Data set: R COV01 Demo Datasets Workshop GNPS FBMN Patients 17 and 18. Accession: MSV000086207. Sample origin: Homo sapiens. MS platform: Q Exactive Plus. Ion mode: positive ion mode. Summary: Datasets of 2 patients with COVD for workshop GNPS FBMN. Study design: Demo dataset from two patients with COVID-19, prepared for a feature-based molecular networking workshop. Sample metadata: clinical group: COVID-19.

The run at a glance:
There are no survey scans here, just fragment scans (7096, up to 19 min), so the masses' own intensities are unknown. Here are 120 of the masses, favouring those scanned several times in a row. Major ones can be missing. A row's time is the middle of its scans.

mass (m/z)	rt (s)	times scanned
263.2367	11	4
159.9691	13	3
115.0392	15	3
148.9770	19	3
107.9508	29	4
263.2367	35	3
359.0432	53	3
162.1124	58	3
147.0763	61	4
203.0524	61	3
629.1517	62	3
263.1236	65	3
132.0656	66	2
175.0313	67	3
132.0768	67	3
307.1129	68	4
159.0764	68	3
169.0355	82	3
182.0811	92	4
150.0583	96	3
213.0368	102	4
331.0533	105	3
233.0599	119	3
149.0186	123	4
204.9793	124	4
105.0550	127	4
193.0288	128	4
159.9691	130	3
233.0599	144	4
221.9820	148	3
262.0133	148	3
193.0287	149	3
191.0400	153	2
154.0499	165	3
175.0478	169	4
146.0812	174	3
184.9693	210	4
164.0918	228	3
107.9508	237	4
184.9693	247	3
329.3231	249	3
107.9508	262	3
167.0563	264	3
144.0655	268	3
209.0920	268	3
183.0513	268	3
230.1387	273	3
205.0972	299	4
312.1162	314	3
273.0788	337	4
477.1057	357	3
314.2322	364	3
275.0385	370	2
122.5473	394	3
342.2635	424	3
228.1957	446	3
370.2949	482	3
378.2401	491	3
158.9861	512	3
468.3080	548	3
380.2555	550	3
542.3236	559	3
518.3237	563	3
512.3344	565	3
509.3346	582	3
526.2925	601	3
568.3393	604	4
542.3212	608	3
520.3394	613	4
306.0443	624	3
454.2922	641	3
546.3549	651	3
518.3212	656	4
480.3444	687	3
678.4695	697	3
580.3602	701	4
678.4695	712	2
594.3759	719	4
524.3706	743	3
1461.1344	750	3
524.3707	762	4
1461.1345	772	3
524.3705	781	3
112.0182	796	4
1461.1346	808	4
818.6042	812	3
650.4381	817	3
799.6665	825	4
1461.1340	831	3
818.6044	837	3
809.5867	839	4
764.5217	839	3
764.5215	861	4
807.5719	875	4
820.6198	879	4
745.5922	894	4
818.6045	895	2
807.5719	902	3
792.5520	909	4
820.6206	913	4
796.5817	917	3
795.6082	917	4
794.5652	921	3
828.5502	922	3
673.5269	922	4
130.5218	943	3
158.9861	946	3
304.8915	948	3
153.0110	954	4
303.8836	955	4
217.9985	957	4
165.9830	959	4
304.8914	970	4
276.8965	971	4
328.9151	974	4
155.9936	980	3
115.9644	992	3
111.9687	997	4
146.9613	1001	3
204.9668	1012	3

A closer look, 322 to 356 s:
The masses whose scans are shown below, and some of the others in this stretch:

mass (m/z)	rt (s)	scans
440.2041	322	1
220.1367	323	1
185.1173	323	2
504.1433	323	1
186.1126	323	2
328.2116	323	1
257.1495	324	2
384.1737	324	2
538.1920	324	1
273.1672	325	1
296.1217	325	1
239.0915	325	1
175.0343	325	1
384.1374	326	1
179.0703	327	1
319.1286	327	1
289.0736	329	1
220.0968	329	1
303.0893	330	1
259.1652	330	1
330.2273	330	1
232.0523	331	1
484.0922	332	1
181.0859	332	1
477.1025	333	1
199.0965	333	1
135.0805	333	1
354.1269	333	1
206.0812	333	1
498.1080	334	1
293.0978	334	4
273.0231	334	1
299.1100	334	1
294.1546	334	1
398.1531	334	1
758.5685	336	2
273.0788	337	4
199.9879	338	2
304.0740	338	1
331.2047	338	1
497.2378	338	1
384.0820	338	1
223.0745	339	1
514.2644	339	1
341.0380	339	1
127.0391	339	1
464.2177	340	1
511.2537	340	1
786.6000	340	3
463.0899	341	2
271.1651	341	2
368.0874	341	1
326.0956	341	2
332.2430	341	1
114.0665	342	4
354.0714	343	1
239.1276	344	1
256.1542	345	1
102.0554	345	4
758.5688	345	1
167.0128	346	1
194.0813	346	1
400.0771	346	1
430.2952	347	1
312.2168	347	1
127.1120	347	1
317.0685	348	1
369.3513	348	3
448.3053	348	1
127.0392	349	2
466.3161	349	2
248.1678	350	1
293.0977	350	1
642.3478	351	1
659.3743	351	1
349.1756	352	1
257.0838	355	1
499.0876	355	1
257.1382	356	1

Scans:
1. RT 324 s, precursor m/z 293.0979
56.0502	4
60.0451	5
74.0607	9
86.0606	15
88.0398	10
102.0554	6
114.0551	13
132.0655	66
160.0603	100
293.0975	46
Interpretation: Putatively EDTA (C10H16N2O8, [M+H]+): C(C(=O)O)N(CCN(CC(=O)O)CC(=O)O)CC(=O)O.
Assigned peaks:
  56.0502 C3H6N+
  60.0451 C2H6NO+
  74.0607 C3H8NO+
  86.0606 C4H8NO+
  88.0398 C3H6NO2+
  102.0554 C4H8NO2+
  114.0551 C5H8NO2+
  132.0655 C5H10NO3+
  160.0603 C6H10NO4+ (*CCN(CC(=O)O)CC(=O)O)
  293.0975 C10H17N2O8+ precursor

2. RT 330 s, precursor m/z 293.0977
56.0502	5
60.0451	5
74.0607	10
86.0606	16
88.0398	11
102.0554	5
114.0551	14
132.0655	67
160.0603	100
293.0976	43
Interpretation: EDTA, C10H16N2O8, [M+H]+, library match (level 2). SMILES O=C(O)CN(CCN(CC(=O)O)CC(=O)O)CC(=O)O. Compound class: Organic acids and derivatives / Carboxylic acids and derivatives.
Assigned peaks:
  56.0502 C3H6N+
  60.0451 C2H6NO+
  74.0607 C3H8NO+
  86.0606 C4H8NO+
  88.0398 C3H6NO2+
  102.0554 C4H8NO2+
  114.0551 C5H8NO2+
  132.0655 C5H10NO3+
  160.0603 C6H10NO4+ (*CCN(CC(=O)O)CC(=O)O)
  293.0976 C10H17N2O8+ precursor

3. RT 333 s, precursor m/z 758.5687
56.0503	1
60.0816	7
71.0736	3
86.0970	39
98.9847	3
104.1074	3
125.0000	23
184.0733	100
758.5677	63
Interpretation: Level 3: PC 34:2 | C42H80NO8P | [M+H]+.
Assigned peaks:
  60.0816 C3H10N+
  86.0970 C5H12N+
  125.0000 C2H6O4P+
  184.0733 C5H15NO4P+
  758.5677 C42H81NO8P+ precursor

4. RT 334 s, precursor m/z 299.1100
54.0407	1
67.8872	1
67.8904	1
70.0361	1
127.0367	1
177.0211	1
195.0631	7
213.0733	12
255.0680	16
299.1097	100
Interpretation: Ion formula probably C12H20NaO7+. Estimated probability 0.72.
Assigned peaks:
  127.0367 C4H8NaO3+
  195.0631 C8H12NaO4+
  213.0733 C8H14NaO5+
  299.1097 C12H20NaO7+ precursor

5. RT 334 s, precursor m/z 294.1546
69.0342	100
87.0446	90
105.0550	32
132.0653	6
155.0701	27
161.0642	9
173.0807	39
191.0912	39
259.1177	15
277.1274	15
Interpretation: [M+NH4]+ of C12H20O7, probably 3R-[3R-(3R-Hydroxybutyryloxy)-butyryloxy)buteric acid, CC(O)CC(=O)OC(C)CC(=O)OC(C)CC(=O)O. Estimated probability 0.71.
Assigned peaks:
  69.0342 C4H5O+
  87.0446 C4H7O2+
  105.0550 C4H9O3+
  155.0701 C8H11O3+
  173.0807 C8H13O4+
  191.0912 C8H15O5+
  259.1177 C12H19O6+
Candidates for C12H20O7 [M+NH4]+, with the chance of each:
  3R-[3R-(3R-Hydroxybutyryloxy)-butyryloxy)buteric acid, CC(O)CC(=O)OC(C)CC(=O)OC(C)CC(=O)O: 71%
  2-[3-(4-hydroxybutanoyloxy)butanoyloxy]butanoic acid, CCC(OC(=O)CC(C)OC(=O)CCCO)C(=O)O: 4%
  not listed: 25%

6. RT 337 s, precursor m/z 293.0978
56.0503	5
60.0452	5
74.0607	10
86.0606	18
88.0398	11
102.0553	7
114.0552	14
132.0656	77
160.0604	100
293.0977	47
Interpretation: Neutral formula C10H16N2O8 ([M+H]+); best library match EDTA, SMILES O=C(O)CN(CCN(CC(=O)O)CC(=O)O)CC(=O)O.
Assigned peaks:
  56.0503 C3H6N+
  60.0452 C2H6NO+
  74.0607 C3H8NO+
  86.0606 C4H8NO+
  88.0398 C3H6NO2+
  102.0553 C4H8NO2+
  114.0552 C5H8NO2+
  132.0656 C5H10NO3+
  160.0604 C6H10NO4+ (*CCN(CC(=O)O)CC(=O)O)
  293.0977 C10H17N2O8+ precursor

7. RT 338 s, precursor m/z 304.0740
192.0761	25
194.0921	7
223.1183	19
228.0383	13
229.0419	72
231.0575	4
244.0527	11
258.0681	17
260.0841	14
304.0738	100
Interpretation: Losses from the precursor: CO2 to 260.0841, C2H4O2 to 244.0527, C2H5NO2 to 229.0419. No confident formula. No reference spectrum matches.

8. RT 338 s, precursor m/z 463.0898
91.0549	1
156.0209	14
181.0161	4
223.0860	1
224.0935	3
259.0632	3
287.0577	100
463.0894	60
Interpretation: [M+H]+ of C21H19ClN2O8; probably Oxazepam glucuronide, O=C1Nc2ccc(Cl)cc2C(c2ccccc2)=NC1OC1OC(C(=O)O)C(O)C(O)C1O or a near isomer. This scan alone may not settle the call. Estimated probability 0.85.
Assigned peaks:
  156.0209 C7H7ClNO+
  181.0161 C8H6ClN2O+
  463.0894 C21H20ClN2O8+ precursor

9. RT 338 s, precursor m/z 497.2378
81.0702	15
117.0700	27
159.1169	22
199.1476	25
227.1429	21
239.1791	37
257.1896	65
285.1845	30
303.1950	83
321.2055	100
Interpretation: Ion formula probably C25H37O10+.

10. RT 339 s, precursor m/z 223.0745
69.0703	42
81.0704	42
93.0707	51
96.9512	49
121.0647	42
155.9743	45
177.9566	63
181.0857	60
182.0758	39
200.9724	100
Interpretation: Fragments with one fitting formula: 121.0647 C8H9O+, 81.0704 C6H9+, 69.0703 C5H9+. No confident formula. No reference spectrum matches.

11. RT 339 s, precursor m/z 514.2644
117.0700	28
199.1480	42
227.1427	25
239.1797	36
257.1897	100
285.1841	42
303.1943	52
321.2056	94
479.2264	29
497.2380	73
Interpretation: Ion C25H40NO10+, likely [M+NH4]+ of C25H36O10; structure open.

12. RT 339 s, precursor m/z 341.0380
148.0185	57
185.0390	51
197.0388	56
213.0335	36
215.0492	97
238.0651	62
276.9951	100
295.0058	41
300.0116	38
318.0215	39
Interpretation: No confident formula. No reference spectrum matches.

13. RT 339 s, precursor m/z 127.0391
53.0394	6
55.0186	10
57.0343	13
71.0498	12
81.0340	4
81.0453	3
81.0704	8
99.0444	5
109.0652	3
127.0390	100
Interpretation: Losses from the precursor: CO to 99.0444, CH2O2 to 81.0340, C2H2O3 to 53.0394. Fragments with one fitting formula: 99.0444 C5H7O2+, 81.0453 C4H5N2+, 81.0340 C5H5O+, 71.0498 C4H7O+. No confident formula. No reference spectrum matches.

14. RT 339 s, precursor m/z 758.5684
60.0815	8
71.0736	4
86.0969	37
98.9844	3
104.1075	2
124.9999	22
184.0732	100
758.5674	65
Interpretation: Lipid: PC 34:2 (C42H80NO8P, [M+H]+).
Assigned peaks:
  60.0815 C3H10N+
  86.0969 C5H12N+
  124.9999 C2H6O4P+
  184.0732 C5H15NO4P+
  758.5674 C42H81NO8P+ precursor

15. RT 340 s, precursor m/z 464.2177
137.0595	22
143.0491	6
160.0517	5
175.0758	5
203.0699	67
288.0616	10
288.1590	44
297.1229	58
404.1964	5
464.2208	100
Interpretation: Ion C26H30N3O5+, likely [M+H]+ of C26H29N3O5; structure open.

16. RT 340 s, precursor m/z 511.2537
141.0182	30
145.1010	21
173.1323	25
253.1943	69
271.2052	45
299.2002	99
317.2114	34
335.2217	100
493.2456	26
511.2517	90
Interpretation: Losses from the precursor: H2O to 493.2456. No confident formula. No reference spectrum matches.

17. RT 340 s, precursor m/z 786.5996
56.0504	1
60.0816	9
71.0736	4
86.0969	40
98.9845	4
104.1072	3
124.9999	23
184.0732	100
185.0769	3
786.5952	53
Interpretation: Level 3: PC 36:2 | C44H84NO8P | [M+H]+.
Assigned peaks:
  60.0816 C3H10N+
  86.0969 C5H12N+
  124.9999 C2H6O4P+
  184.0732 C5H15NO4P+
  786.5952 C44H85NO8P+ precursor

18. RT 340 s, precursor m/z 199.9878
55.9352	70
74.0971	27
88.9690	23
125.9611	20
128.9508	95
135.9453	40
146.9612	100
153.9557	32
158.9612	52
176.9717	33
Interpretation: Likely inorganic or metal-containing ion. Estimated probability 0.80.

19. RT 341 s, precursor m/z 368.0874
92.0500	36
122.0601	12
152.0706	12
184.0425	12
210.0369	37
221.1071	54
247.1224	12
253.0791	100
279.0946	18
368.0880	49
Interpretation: Tentatively Pantoprazole sulfide, COc1ccnc(CSc2nc3ccc(OC(F)F)cc3[nH]2)c1OC (C16H15F2N3O3S, [M+H]+). Estimated probability 0.69.
Assigned peaks:
  122.0601 C7H8NO+
  152.0706 C8H10NO2+
  184.0425 C8H10NO2S+
  221.1071 C15H13N2+
  253.0791 C12H11F2N2O2+
  279.0946 C14H13F2N2O2+
  368.0880 C16H16F2N3O3S+ precursor
Candidates for C16H15F2N3O3S [M+H]+, with the chance of each:
  Pantoprazole sulfide, COc1ccnc(CSc2nc3ccc(OC(F)F)cc3[nH]2)c1OC: 69%
  not listed: 31%

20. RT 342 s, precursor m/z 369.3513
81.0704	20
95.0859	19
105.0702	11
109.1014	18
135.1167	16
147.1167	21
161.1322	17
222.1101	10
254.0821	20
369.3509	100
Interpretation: Composition C27H45+; not identified further. Estimated probability 1.00. Likely class: Steroids and steroid derivatives.
Assigned peaks:
  81.0704 C6H9+
  95.0859 C7H11+
  105.0702 C8H9+
  109.1014 C8H13+
  135.1167 C10H15+
  147.1167 C11H15+
  161.1322 C12H17+
  369.3509 C27H45+ precursor
Candidates, with the chance of each:
  Cholestan-3-One, CC(C)CCCC(C)C1CCC2C3CCC4CC(=O)CCC4(C)C3CCC12C as [M+H-H2O]+: 18%
  5-beta-cholestan-3-beta,6-beta-diol, CC(C)CCCC(C)C1CCC2C3CC(O)C4CC(O)CCC4(C)C3CCC12C as [M+H-2H2O]+: 7%
  5beta-cholestane-3alpha,7alpha-diol, CC(C)CCCC(C)C1CCC2C3C(O)CC4CC(O)CCC4(C)C3CCC12C as [M+H-2H2O]+: 6%
  5alpha-Hydroxycholesterol, CC(C)CCCC(C)C1CCC2C3CCC4(O)CC(O)CCC4(C)C3CCC12C as [M+H-2H2O]+: 6%
  CC(C)CCCC(C)C1CCC2C3CCC4CC(O)CC(O)C4(C)C3CCC12C as [M+H-2H2O]+: 5%
  not listed: 58%

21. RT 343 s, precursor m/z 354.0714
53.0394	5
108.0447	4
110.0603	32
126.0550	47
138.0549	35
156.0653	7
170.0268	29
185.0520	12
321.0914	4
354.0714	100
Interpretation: [M+H]+ of C15H13F2N3O3S, probably 4'-O-Demethyl pantoprazole sulfide, COc1c(CSc2nc3ccc(OC(F)F)cc3[nH]2)[nH]ccc1=O. Estimated probability 0.70. Likely class: Benzimidazoles.
Assigned peaks:
  53.0394 C4H5+
  108.0447 C6H6NO+
  110.0603 C6H8NO+
  126.0550 C6H8NO2+ (*c1[nH]ccc(=O)c1OC)
  138.0549 C7H8NO2+ (*Cc1[nH]ccc(=O)c1OC)
  170.0268 C7H8NO2S+ (*SCc1[nH]ccc(=O)c1OC)
  354.0714 C15H14F2N3O3S+ precursor
Candidates for C15H13F2N3O3S [M+H]+, with the chance of each:
  4'-O-Demethyl pantoprazole sulfide, COc1c(CSc2nc3ccc(OC(F)F)cc3[nH]2)[nH]ccc1=O: 70%
  not listed: 30%

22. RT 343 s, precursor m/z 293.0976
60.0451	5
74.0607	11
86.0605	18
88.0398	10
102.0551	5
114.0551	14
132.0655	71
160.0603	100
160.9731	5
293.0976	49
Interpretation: Level 2: EDTA | C10H16N2O8 | [M+H]+ | O=C(O)CN(CCN(CC(=O)O)CC(=O)O)CC(=O)O A positional isomer or stereoisomer could give the same spectrum. Belongs to Organic acids and derivatives / Carboxylic acids and derivatives.
Assigned peaks:
  60.0451 C2H6NO+
  74.0607 C3H8NO+
  86.0605 C4H8NO+
  88.0398 C3H6NO2+
  102.0551 C4H8NO2+
  114.0551 C5H8NO2+
  132.0655 C5H10NO3+
  160.0603 C6H10NO4+ (*CCN(CC(=O)O)CC(=O)O)
  293.0976 C10H17N2O8+ precursor

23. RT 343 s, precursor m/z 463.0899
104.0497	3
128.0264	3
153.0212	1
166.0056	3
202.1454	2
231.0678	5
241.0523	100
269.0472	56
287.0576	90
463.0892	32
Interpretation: [M+H]+ of C21H19ClN2O8: Oxazepam glucuronide, O=C1Nc2ccc(Cl)cc2C(c2ccccc2)=NC1OC1OC(C(=O)O)C(O)C(O)C1O, or an isomer much like it. Estimated probability 0.94. Likely class: Organooxygen compounds.

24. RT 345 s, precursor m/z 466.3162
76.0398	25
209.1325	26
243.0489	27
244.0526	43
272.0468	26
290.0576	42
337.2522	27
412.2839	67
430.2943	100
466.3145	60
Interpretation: Fragments with one fitting formula: 76.0398 C2H6NO2+. No confident formula. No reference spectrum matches.

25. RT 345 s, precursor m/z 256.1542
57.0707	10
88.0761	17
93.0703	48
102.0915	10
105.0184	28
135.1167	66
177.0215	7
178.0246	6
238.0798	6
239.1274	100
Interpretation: Ion C13H22NO4+, likely [M+NH4]+ of C13H18O4; structure open. Estimated probability 0.98.
Assigned peaks:
  57.0707 C4H9+
  93.0703 C7H9+
  105.0184 C3H5O4+
  135.1167 C10H15+

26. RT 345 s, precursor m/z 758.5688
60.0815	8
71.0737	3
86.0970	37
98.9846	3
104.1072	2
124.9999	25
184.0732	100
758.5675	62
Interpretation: Lipid: PC 34:2 (C42H80NO8P, [M+H]+). Only the total of carbons and double bonds is known.
Assigned peaks:
  60.0815 C3H10N+
  86.0970 C5H12N+
  124.9999 C2H6O4P+
  184.0732 C5H15NO4P+
  758.5675 C42H81NO8P+ precursor

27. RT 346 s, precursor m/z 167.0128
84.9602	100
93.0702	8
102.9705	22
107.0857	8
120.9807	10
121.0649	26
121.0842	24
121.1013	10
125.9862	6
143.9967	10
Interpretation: Likely inorganic or metal-containing ion. Estimated probability 0.80.

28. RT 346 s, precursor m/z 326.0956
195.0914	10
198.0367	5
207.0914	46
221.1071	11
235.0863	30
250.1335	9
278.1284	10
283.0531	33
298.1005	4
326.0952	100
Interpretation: Ion formula probably C17H16N3O2S+. Estimated probability 0.80.
Assigned peaks:
  195.0914 C13H11N2+
  207.0914 C14H11N2+
  221.1071 C15H13N2+
  235.0863 C15H11N2O+
  326.0952 C17H16N3O2S+ precursor

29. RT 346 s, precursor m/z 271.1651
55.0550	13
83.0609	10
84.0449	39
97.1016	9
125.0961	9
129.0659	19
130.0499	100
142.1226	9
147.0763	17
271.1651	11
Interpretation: Ion C13H23N2O4+, likely [M+H]+ of C13H22N2O4; structure open. Estimated probability 0.92. Likely class: Carboxylic acids and derivatives.
Assigned peaks:
  55.0550 C4H7+
  83.0609 C4H7N2+
  84.0449 C4H6NO+
  97.1016 C7H13+
  125.0961 C8H13O+
  129.0659 C5H9N2O2+
  130.0499 C5H8NO3+
  142.1226 C8H16NO+
  147.0763 C5H11N2O3+
  271.1651 C13H23N2O4+ precursor

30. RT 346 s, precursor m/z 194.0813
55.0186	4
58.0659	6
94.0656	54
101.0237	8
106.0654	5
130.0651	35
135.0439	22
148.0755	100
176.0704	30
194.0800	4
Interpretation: Tentatively 4-Anilino-4-oxobutanoic acid, O=C(O)CCC(=O)Nc1ccccc1 (C10H11NO3, [M+H]+). Estimated probability 0.57.
Assigned peaks:
  58.0659 C3H8N+
  94.0656 C6H8N+
  101.0237 C4H5O3+
  106.0654 C7H8N+
  130.0651 C9H8N+
  135.0439 C8H7O2+
  148.0755 C9H10NO+
  176.0704 C10H10NO2+
  194.0800 C10H12NO3+ precursor
Candidates for C10H11NO3 [M+H]+, with the chance of each:
  4-Anilino-4-oxobutanoic acid, O=C(O)CCC(=O)Nc1ccccc1: 57%
  not listed: 43%

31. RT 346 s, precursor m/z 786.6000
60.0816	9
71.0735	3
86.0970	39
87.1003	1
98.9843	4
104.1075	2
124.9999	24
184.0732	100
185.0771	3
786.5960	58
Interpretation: PC 36:2, C44H84NO8P, [M+H]+; phosphatidylcholine by its class-specific fragments. Sum composition; the individual chains are not resolved.
Assigned peaks:
  60.0816 C3H10N+
  86.0970 C5H12N+
  124.9999 C2H6O4P+
  184.0732 C5H15NO4P+
  786.5960 C44H85NO8P+ precursor

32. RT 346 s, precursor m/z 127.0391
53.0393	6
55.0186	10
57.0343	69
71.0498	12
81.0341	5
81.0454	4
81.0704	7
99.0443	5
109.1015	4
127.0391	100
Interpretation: Composition C6H7O3+; not identified further. Estimated probability 1.00.
Assigned peaks:
  53.0393 C4H5+
  55.0186 C3H3O+
  57.0343 C3H5O+
  71.0498 C4H7O+
  81.0341 C5H5O+
  99.0443 C5H7O2+
  127.0391 C6H7O3+ precursor

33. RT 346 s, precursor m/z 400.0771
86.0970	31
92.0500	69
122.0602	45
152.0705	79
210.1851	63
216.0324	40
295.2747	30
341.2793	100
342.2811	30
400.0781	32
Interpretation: Fragments with one fitting formula: 152.0705 C8H10NO2+, 122.0602 C7H8NO+, 92.0500 C6H6N+, 86.0970 C5H12N+. No confident formula. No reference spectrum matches.

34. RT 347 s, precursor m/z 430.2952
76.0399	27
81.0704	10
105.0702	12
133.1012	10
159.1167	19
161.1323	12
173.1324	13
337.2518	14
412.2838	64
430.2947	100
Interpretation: Composition C26H40NO4+; not identified further. Estimated probability 1.00. Likely class: Steroids and steroid derivatives.
Assigned peaks:
  76.0399 C2H6NO2+
  81.0704 C6H9+
  105.0702 C8H9+
  133.1012 C10H13+
  159.1167 C12H15+
  161.1323 C12H17+
  173.1324 C13H17+
  430.2947 C26H40NO4+ precursor

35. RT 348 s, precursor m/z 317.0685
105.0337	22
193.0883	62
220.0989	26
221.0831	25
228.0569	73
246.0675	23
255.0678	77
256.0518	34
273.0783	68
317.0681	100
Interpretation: Ion C16H14ClN2O3+, likely [M+H]+ of C16H13ClN2O3; structure open.

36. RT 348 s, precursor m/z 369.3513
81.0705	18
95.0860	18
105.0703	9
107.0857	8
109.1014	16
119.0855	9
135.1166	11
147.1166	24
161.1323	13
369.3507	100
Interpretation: Composition C27H45+; not identified further. Estimated probability 1.00. Likely class: Steroids and steroid derivatives.
Assigned peaks:
  81.0705 C6H9+
  95.0860 C7H11+
  105.0703 C8H9+
  107.0857 C8H11+
  109.1014 C8H13+
  119.0855 C9H11+
  135.1166 C10H15+
  147.1166 C11H15+
  161.1323 C12H17+
  369.3507 C27H45+ precursor
Candidates, with the chance of each:
  Cholestan-3-One, CC(C)CCCC(C)C1CCC2C3CCC4CC(=O)CCC4(C)C3CCC12C as [M+H-H2O]+: 18%
  5-beta-cholestan-3-beta,6-beta-diol, CC(C)CCCC(C)C1CCC2C3CC(O)C4CC(O)CCC4(C)C3CCC12C as [M+H-2H2O]+: 7%
  5beta-cholestane-3alpha,7alpha-diol, CC(C)CCCC(C)C1CCC2C3C(O)CC4CC(O)CCC4(C)C3CCC12C as [M+H-2H2O]+: 6%
  5alpha-Hydroxycholesterol, CC(C)CCCC(C)C1CCC2C3CCC4(O)CC(O)CCC4(C)C3CCC12C as [M+H-2H2O]+: 6%
  CC(C)CCCC(C)C1CCC2C3CCC4CC(O)CC(O)C4(C)C3CCC12C as [M+H-2H2O]+: 5%
  not listed: 58%

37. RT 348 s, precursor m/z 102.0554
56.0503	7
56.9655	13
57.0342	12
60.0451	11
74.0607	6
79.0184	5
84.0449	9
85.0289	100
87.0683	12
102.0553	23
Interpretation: Ion C4H8NO2+, likely [M+H]+ of C4H7NO2; structure open. Estimated probability 0.75.
Assigned peaks:
  56.0503 C3H6N+
  57.0342 C3H5O+
  60.0451 C2H6NO+
  74.0607 C3H8NO+
  84.0449 C4H6NO+
  85.0289 C4H5O2+
  102.0553 C4H8NO2+ precursor
Candidates for C4H7NO2 [M+H]+, with the chance of each:
  Acetoacetamide, CC(=O)CC(N)=O: 27%
  not listed: 73%

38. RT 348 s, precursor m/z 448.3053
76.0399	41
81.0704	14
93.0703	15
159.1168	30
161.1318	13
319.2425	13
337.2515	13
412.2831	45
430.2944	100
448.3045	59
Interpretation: Composition C26H42NO5+; not identified further.

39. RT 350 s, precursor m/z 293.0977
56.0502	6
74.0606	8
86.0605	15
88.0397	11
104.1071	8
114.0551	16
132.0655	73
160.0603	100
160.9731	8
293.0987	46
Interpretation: [M+H]+ of EDTA (C10H16N2O8); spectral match. C(CN(CC(=O)O)CC(=O)O)N(CC(=O)O)CC(=O)O Isomers are not excluded. Belongs to Organic acids and derivatives > Carboxylic acids and derivatives.
Assigned peaks:
  56.0502 C3H6N+
  74.0606 C3H8NO+
  86.0605 C4H8NO+
  88.0397 C3H6NO2+
  114.0551 C5H8NO2+
  132.0655 C5H10NO3+
  160.0603 C6H10NO4+ (*CCN(CC(=O)O)CC(=O)O)
  293.0987 C10H17N2O8+ precursor

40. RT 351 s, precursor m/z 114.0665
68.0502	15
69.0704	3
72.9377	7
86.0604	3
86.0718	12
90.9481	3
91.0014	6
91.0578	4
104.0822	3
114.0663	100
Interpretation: Ion formula probably C4H8N3O+. The call may need more than this one scan.

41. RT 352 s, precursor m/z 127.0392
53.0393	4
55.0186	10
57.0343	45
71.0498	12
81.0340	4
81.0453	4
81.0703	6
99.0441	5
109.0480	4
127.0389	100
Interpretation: Composition C6H7O3+; not identified further. Estimated probability 1.00.
Assigned peaks:
  53.0393 C4H5+
  55.0186 C3H3O+
  57.0343 C3H5O+
  71.0498 C4H7O+
  81.0340 C5H5O+
  99.0441 C5H7O2+
  127.0389 C6H7O3+ precursor

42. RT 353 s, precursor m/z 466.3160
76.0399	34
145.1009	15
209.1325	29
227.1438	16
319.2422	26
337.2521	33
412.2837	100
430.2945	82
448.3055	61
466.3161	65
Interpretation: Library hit: glycocholic acid; C26H43NO6; [M+H]+; CC(CCC(O)=NCC(=O)O)C1CCC2C3C(O)CC4CC(O)CCC4(C)C3CC(O)C12C.
Assigned peaks:
  76.0399 C2H6NO2+
  145.1009 C11H13+
  209.1325 C16H17+
  227.1438 C16H19O+
  319.2422 C24H31+
  412.2837 C23H40O6+•
  466.3161 C26H44NO6+ precursor

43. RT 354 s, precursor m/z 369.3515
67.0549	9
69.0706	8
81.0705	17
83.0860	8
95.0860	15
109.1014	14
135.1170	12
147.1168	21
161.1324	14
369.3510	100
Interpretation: Composition C27H45+; not identified further. Estimated probability 1.00. Likely class: Steroids and steroid derivatives.
Assigned peaks:
  67.0549 C5H7+
  69.0706 C5H9+
  81.0705 C6H9+
  83.0860 C6H11+
  95.0860 C7H11+
  109.1014 C8H13+
  135.1170 C10H15+
  147.1168 C11H15+
  161.1324 C12H17+
  369.3510 C27H45+ precursor

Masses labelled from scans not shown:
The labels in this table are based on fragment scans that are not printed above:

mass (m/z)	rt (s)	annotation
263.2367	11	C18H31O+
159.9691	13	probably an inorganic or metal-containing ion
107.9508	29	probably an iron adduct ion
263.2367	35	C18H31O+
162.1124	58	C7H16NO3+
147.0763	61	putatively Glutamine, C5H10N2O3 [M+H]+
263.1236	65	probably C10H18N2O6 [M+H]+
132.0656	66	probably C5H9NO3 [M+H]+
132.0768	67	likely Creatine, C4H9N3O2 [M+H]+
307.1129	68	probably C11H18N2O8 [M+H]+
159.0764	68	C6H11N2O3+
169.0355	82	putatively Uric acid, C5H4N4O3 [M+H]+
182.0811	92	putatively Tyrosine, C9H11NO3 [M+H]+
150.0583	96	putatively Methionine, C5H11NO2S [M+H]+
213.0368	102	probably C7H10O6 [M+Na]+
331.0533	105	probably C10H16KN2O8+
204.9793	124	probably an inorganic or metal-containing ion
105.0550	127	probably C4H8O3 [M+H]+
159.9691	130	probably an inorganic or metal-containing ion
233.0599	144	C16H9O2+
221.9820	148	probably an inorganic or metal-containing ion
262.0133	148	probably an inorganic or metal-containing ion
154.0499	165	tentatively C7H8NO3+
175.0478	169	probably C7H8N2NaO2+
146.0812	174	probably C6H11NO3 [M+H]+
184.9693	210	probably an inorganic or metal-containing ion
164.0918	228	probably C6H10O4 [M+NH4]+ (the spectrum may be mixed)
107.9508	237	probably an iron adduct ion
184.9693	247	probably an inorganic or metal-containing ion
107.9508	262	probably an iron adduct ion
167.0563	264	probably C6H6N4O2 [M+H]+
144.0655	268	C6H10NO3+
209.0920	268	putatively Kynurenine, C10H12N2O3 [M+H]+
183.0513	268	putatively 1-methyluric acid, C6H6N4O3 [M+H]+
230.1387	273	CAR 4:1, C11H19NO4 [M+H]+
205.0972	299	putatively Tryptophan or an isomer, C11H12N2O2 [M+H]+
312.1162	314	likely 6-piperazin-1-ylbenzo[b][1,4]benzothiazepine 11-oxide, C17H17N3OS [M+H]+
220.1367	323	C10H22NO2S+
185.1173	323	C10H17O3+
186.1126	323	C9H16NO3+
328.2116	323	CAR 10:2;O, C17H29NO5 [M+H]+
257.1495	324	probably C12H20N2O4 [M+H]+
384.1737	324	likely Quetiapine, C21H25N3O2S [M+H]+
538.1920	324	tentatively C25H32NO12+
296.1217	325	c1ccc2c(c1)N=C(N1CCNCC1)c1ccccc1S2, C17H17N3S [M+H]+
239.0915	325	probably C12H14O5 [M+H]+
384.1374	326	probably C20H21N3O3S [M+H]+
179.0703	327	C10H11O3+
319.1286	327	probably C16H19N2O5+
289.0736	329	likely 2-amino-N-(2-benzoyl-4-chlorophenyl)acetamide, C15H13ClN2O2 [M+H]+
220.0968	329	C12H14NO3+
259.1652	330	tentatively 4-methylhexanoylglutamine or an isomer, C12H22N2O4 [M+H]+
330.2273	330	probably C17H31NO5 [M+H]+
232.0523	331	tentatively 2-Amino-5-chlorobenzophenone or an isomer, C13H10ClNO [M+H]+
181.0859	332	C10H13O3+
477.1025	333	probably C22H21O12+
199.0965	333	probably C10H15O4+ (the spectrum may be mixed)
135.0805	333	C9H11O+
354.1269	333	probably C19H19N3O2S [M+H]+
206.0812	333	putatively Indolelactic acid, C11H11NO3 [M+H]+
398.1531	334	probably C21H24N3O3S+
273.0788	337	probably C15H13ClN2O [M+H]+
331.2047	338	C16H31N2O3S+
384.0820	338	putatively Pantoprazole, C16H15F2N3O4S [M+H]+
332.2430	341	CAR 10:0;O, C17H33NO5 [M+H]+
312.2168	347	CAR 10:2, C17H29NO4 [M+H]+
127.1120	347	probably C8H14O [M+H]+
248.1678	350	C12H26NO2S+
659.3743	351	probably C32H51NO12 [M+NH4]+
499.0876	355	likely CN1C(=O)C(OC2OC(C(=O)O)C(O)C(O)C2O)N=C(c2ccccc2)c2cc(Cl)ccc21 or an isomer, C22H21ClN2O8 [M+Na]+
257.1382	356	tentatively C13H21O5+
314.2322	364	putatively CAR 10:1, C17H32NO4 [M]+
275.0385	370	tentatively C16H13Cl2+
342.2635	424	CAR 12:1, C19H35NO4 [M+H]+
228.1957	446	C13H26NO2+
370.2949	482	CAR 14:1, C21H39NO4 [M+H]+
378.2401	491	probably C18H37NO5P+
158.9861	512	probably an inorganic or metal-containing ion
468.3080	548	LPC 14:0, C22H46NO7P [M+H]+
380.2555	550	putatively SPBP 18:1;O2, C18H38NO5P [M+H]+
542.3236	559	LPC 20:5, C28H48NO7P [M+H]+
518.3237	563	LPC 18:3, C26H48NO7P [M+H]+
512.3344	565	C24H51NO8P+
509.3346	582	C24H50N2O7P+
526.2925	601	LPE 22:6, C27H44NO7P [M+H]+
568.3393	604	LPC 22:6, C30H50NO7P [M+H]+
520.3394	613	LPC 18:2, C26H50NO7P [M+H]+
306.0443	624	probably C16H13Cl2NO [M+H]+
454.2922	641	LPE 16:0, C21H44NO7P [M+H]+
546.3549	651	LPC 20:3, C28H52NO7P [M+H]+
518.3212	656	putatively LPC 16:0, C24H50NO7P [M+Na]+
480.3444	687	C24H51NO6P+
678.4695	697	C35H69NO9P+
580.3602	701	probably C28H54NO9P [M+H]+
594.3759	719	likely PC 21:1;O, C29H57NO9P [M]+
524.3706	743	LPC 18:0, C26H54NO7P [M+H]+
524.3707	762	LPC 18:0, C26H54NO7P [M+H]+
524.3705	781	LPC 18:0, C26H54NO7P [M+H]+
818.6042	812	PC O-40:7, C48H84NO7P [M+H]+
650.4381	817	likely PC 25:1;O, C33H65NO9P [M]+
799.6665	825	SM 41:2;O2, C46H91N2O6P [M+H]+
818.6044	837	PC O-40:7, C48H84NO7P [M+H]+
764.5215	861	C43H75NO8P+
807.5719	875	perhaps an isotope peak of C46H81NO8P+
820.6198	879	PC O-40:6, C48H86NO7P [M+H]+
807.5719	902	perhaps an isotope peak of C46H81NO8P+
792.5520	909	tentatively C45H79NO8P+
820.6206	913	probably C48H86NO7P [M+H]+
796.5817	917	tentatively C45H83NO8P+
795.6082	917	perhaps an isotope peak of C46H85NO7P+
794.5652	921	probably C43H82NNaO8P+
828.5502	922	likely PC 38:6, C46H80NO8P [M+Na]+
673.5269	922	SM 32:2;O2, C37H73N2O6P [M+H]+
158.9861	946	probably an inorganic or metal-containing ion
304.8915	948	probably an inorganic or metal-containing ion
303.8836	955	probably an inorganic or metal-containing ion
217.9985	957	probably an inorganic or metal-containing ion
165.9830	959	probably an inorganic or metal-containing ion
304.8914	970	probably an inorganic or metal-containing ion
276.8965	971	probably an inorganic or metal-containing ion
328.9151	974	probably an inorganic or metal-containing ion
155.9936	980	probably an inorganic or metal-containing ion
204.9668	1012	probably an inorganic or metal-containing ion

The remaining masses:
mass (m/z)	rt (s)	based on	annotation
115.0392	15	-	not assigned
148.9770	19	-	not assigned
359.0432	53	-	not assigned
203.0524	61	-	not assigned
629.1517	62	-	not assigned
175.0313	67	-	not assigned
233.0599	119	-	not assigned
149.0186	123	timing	probably [M+2Na-H]+ of the molecule that gives 105.0550 (C4H8O3)
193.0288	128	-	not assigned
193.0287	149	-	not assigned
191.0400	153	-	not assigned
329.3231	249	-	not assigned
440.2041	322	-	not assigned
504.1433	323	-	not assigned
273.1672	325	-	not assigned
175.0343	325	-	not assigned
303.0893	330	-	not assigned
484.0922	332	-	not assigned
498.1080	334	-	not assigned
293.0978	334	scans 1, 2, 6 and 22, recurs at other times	putatively EDTA, C10H16N2O8 [M+H]+, usually a lab contaminant (perhaps background, or a peak's tail)
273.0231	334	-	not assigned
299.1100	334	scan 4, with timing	probably [M+Na]+ of the molecule that gives 294.1546 (C12H20O7)
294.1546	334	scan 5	likely 3R-[3R-(3R-Hydroxybutyryloxy)-butyryloxy)buteric acid, C12H20O7 [M+NH4]+
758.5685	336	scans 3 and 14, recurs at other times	PC 34:2, C42H80NO8P [M+H]+ (perhaps background, or a peak's tail)
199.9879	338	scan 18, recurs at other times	probably an inorganic or metal-containing ion (perhaps background, or a peak's tail)
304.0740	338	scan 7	not assigned
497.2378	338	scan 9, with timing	probably [M+H]+ of the molecule that gives 514.2644 (C25H36O10)
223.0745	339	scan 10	not assigned
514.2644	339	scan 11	probably C25H36O10 [M+NH4]+
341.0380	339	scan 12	not assigned
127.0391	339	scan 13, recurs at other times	not assigned (perhaps background, or a peak's tail)
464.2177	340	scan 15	probably C26H29N3O5 [M+H]+
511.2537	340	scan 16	not assigned
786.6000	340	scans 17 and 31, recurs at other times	PC 36:2, C44H84NO8P [M+H]+ (perhaps background, or a peak's tail)
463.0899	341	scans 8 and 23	likely Oxazepam glucuronide or an isomer, C21H19ClN2O8 [M+H]+
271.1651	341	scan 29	probably C13H22N2O4 [M+H]+
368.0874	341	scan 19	tentatively Pantoprazole sulfide, C16H15F2N3O3S [M+H]+
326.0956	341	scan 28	tentatively C17H16N3O2S+
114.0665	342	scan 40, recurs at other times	tentatively C4H8N3O+ (perhaps background, or a peak's tail)
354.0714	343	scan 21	likely 4'-O-Demethyl pantoprazole sulfide, C15H13F2N3O3S [M+H]+
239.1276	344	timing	probably [M+H]+ of the molecule that gives 256.1542 (C13H18O4)
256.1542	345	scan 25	probably C13H18O4 [M+NH4]+
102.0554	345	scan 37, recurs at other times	probably C4H7NO2 [M+H]+ (perhaps background, or a peak's tail)
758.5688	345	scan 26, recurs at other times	PC 34:2, C42H80NO8P [M+H]+ (perhaps background, or a peak's tail)
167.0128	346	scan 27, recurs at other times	probably an inorganic or metal-containing ion (perhaps background, or a peak's tail)
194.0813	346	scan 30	tentatively 4-Anilino-4-oxobutanoic acid, C10H11NO3 [M+H]+
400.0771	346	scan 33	not assigned
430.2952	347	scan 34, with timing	probably [M+H-2H2O]+ of the molecule that gives 466.3161 (putatively glycocholic acid)
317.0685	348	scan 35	probably C16H13ClN2O3 [M+H]+
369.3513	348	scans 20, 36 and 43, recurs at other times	C27H45+ (perhaps background, or a peak's tail)
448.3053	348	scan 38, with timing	probably [M+H-H2O]+ of the molecule that gives 466.3161 (putatively glycocholic acid)
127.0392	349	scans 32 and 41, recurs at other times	C6H7O3+ (perhaps background, or a peak's tail)
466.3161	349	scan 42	putatively glycocholic acid, C26H43NO6 [M+H]+
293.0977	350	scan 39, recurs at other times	putatively EDTA, C10H16N2O8 [M+H]+, usually a lab contaminant (perhaps background, or a peak's tail)
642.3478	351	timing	probably [M+H]+ of the molecule that gives 659.3743 (C32H51NO12)
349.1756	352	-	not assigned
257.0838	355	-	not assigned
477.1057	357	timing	probably [M+H]+ of the molecule that gives 499.0876 (C22H21ClN2O8)
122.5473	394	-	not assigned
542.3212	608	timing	probably [M+Na]+ of the molecule that gives 520.3394 (LPC 18:2)
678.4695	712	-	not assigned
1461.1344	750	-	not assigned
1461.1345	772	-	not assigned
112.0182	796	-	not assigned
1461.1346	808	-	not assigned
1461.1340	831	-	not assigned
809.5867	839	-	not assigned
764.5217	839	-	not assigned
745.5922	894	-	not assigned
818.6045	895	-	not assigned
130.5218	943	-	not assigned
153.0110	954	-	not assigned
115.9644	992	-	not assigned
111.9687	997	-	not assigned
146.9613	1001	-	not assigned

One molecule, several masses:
- At 127 s, 2 masses probably come from one molecule, C4H8O3: 105.0550 [M+H]+ and 149.0186 [M+2Na-H]+.
- At 334 s, 2 masses probably come from one molecule, likely 3R-[3R-(3R-Hydroxybutyryloxy)-butyryloxy)buteric acid (C12H20O7): 294.1546 [M+NH4]+ and 299.1100 [M+Na]+.
- At 339 s, 2 masses probably come from one molecule, C25H36O10: 514.2644 [M+NH4]+ and 497.2378 [M+H]+.
- At 345 s, 2 masses probably come from one molecule, C13H18O4: 256.1542 [M+NH4]+ and 239.1276 [M+H]+.
- At 349 s, 3 masses probably come from one molecule, putatively glycocholic acid (C26H43NO6): 466.3161 [M+H]+, 448.3053 [M+H-H2O]+ and 430.2952 [M+H-2H2O]+.
- At 351 s, 2 masses probably come from one molecule, C32H51NO12: 659.3743 [M+NH4]+ and 642.3478 [M+H]+.
- At 355 s, 2 masses probably come from one molecule, likely CN1C(=O)C(OC2OC(C(=O)O)C(O)C(O)C2O)N=C(c2ccccc2)c2cc(Cl)ccc21 or an isomer (C22H21ClN2O8): 499.0876 [M+Na]+ and 477.1057 [M+H]+.
- At 613 s, 2 masses probably come from one molecule, LPC 18:2 (C26H50NO7P): 520.3394 [M+H]+ and 542.3212 [M+Na]+.